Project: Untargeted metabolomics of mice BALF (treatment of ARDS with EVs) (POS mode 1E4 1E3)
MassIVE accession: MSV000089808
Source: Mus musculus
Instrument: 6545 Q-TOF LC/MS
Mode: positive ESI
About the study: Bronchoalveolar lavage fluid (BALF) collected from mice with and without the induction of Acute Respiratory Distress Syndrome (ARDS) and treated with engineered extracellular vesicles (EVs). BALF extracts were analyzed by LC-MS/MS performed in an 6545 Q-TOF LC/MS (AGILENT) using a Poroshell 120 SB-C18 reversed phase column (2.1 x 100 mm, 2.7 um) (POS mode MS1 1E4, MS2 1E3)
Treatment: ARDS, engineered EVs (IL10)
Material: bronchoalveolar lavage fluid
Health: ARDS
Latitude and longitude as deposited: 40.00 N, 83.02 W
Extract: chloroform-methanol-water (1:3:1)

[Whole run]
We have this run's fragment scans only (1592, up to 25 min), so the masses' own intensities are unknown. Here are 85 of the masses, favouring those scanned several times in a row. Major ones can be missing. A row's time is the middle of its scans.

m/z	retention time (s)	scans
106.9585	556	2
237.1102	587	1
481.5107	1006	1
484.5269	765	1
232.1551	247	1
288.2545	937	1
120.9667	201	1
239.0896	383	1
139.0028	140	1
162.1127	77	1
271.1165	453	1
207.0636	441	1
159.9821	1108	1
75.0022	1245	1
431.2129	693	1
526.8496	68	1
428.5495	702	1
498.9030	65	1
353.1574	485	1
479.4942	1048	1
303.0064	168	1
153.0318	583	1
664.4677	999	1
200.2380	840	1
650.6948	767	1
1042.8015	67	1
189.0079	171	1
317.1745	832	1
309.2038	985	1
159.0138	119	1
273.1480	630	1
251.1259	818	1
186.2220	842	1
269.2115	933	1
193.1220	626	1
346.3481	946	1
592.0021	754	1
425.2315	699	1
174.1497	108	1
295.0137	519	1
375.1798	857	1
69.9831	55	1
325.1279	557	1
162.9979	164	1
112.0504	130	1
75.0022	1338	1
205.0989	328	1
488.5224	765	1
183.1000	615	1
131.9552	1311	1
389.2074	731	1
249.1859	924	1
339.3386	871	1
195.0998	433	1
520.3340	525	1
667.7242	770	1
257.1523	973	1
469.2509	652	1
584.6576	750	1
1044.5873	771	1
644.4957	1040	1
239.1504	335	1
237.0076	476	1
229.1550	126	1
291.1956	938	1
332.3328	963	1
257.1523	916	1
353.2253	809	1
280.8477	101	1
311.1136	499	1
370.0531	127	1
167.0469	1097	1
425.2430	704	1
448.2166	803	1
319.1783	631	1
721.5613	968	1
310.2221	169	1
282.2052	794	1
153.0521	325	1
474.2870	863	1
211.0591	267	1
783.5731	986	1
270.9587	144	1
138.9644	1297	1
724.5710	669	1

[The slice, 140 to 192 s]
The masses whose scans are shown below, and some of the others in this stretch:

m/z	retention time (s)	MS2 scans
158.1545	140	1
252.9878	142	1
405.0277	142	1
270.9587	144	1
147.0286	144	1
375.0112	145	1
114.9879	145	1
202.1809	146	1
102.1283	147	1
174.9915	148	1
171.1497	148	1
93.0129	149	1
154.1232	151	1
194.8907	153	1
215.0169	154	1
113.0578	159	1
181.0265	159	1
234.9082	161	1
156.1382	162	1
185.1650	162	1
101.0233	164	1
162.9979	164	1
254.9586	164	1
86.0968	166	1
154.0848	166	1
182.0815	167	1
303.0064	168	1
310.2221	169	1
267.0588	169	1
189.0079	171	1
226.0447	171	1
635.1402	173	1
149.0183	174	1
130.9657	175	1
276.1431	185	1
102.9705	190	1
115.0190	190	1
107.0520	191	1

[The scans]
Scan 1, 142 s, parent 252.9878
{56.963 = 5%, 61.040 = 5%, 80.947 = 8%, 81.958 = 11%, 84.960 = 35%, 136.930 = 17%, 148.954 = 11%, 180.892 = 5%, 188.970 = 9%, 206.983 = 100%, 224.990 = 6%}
Reads as inorganic or metal-containing ion. Confidence 0.80.

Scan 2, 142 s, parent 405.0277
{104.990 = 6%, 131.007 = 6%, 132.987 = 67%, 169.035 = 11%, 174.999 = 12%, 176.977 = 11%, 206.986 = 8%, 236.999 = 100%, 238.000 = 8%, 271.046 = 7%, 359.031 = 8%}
Candidate ion formulas, none certain: C12H14N4O8PS+ 0.14. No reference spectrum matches.

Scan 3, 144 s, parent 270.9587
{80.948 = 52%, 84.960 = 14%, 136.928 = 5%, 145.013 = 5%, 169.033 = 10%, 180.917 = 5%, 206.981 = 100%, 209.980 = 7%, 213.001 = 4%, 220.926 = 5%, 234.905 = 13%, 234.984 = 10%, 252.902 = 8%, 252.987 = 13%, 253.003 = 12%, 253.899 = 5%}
Reads as inorganic or metal-containing ion. Confidence 0.80.

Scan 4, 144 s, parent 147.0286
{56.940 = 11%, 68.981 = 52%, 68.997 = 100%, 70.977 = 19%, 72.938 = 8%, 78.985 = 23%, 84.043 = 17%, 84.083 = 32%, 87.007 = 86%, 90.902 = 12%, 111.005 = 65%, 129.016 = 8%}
Losses from the precursor: C2H4O2 to 87.007, C6H6 to 68.981. Formula: undetermined. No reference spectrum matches.

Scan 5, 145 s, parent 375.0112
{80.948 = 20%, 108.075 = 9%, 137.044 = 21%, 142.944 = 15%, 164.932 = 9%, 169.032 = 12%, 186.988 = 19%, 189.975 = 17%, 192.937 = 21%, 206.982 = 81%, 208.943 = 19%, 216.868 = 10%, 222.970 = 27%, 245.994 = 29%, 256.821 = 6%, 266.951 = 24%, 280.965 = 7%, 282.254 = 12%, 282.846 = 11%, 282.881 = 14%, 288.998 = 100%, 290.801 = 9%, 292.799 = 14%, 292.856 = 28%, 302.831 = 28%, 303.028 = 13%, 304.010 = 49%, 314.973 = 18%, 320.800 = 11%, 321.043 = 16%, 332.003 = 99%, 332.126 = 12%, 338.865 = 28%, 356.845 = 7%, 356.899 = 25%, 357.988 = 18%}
Reads as inorganic or metal-containing ion. Confidence 0.65.

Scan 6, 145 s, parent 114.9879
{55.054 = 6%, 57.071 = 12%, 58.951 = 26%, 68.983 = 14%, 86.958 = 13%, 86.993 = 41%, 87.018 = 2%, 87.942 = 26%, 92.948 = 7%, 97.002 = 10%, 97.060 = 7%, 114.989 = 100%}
Reads as inorganic or metal-containing ion. Confidence 0.80.

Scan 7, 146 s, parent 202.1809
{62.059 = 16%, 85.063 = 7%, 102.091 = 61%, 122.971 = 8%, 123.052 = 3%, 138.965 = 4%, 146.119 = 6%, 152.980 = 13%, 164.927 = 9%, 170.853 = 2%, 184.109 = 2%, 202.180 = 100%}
[M+H]+ of C11H23NO2; best candidate, uncertain: 4-Hydroxy-1-(2-hydroxyethyl)-2,2,6,6-tetramethylpiperidine, CC1(C)CC(O)CC(C)(C)N1CCO. Confidence 0.54.
Candidates for C11H23NO2 [M+H]+, with the chance of each:
  4-Hydroxy-1-(2-hydroxyethyl)-2,2,6,6-tetramethylpiperidine, CC1(C)CC(O)CC(C)(C)N1CCO 0.54
  other 0.46
Fragment ions:
  102.091: C5H12NO+ loss of C6H12O
  202.180: precursor

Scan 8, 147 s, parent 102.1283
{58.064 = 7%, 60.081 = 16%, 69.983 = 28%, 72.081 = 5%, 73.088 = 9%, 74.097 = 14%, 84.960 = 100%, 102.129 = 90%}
Likely formula C6H15N ([M+H]+, ion C6H16N+). Much of the strong signal is not assigned to this ion.

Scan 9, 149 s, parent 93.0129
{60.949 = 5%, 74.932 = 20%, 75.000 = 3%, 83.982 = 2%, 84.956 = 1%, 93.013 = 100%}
Reads as inorganic or metal-containing ion. Confidence 0.80.

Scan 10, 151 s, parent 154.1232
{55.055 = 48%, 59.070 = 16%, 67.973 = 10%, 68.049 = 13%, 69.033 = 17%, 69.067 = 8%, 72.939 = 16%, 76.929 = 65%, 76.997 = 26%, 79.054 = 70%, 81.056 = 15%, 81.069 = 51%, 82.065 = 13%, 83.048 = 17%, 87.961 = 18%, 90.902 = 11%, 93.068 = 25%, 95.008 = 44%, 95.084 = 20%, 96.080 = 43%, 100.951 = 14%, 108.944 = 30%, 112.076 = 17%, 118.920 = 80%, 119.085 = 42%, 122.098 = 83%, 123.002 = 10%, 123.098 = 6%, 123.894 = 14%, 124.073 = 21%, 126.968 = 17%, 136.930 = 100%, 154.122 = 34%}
Composition C9H16NO+; not identified further. Much of the strong signal is not assigned to this ion.

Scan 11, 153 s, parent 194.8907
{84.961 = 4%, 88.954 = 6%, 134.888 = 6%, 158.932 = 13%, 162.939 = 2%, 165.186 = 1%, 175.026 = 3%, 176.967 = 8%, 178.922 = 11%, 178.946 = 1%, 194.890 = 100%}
Reads as inorganic or metal-containing ion. Confidence 0.65.

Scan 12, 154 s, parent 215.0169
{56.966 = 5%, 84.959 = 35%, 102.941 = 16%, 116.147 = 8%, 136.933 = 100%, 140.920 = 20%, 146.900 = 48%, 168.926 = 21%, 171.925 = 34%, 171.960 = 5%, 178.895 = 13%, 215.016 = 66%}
Reads as inorganic or metal-containing ion. Confidence 0.65.

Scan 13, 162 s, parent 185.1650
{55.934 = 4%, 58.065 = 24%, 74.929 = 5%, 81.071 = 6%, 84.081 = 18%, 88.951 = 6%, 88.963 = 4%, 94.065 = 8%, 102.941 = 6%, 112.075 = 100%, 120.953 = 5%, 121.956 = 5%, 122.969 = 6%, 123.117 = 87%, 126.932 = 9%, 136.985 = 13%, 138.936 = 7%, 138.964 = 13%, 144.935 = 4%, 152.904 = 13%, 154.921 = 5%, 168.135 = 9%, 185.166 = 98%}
Composition C10H21N2O+; not identified further. Confidence 1.00.
Fragment ions:
  58.065: C3H8N+ loss of C7H13NO
  81.071: C6H9+ loss of C4H12N2O
  84.081: C5H10N+ loss of C5H11NO
  94.065: C6H8N+
  112.075: C6H10NO+ loss of C4H11N
  123.117: C9H15+ loss of CH6N2O
  185.166: precursor

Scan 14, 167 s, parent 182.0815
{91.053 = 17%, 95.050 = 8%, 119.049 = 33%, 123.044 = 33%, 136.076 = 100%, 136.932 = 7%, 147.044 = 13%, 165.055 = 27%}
Composition C9H12NO3+; not identified further. Confidence 1.00. Class: Carboxylic acids and derivatives.
Fragment ions:
  95.050: C6H7O+ loss of C3H5NO2
  119.049: C8H7O+ loss of CH5NO2
  123.044: C7H7O2+ loss of C2H5NO
  136.076: C8H10NO+ loss of CH2O2
  147.044: C9H7O2+ loss of H2O + NH3
  165.055: C9H9O3+ loss of NH3

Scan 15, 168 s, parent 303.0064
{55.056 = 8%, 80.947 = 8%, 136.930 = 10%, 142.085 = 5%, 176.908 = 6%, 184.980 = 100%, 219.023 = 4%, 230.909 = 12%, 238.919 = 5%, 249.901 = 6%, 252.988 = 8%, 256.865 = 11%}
Reads as inorganic or metal-containing ion. Confidence 0.65.

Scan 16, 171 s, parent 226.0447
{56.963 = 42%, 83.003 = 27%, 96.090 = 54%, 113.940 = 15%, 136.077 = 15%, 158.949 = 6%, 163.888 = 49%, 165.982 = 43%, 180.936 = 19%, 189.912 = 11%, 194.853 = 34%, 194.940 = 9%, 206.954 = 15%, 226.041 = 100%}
Reads as inorganic or metal-containing ion. Confidence 0.65.

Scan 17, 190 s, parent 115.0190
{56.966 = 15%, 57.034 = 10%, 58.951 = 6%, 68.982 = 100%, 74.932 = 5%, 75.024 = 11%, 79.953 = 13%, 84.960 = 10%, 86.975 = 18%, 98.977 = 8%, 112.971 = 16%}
Reads as inorganic or metal-containing ion. Confidence 0.65.

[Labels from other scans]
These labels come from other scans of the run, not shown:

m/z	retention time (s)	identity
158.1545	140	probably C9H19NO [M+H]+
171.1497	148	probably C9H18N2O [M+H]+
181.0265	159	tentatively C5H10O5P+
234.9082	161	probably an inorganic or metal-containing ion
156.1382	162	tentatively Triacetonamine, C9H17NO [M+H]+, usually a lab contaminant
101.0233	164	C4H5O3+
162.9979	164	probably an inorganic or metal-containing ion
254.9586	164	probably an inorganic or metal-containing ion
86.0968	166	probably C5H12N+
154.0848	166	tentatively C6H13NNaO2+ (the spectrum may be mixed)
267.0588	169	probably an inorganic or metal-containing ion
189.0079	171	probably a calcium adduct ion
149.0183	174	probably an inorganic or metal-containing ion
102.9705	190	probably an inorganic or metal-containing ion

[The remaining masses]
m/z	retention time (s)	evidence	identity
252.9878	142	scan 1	probably an inorganic or metal-containing ion
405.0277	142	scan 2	unknown
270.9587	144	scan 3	probably an inorganic or metal-containing ion
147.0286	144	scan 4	unknown
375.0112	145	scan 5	probably an inorganic or metal-containing ion
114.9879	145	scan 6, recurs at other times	probably an inorganic or metal-containing ion (perhaps background, or a peak's tail)
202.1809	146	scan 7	tentatively 4-Hydroxy-1-(2-hydroxyethyl)-2,2,6,6-tetramethylpiperidine, C11H23NO2 [M+H]+, usually a lab contaminant
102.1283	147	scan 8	probably C6H15N [M+H]+ (the spectrum may be mixed)
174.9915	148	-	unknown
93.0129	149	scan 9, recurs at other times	probably an inorganic or metal-containing ion (perhaps background, or a peak's tail)
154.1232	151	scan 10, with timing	probably [M+H-NH3]+ of the molecule that gives 171.1497 (C9H18N2O)
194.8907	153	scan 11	probably an inorganic or metal-containing ion
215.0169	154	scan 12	probably an inorganic or metal-containing ion
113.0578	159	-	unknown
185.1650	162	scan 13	C10H21N2O+
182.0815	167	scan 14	C9H12NO3+
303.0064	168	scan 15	probably an inorganic or metal-containing ion
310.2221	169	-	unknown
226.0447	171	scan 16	probably an inorganic or metal-containing ion
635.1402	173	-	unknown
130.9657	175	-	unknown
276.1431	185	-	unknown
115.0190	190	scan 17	probably an inorganic or metal-containing ion
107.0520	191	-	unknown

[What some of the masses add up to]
- At 148 s, 2 masses probably come from one molecule, C9H18N2O: 171.1497 [M+H]+ and 154.1232 [M+H-NH3]+.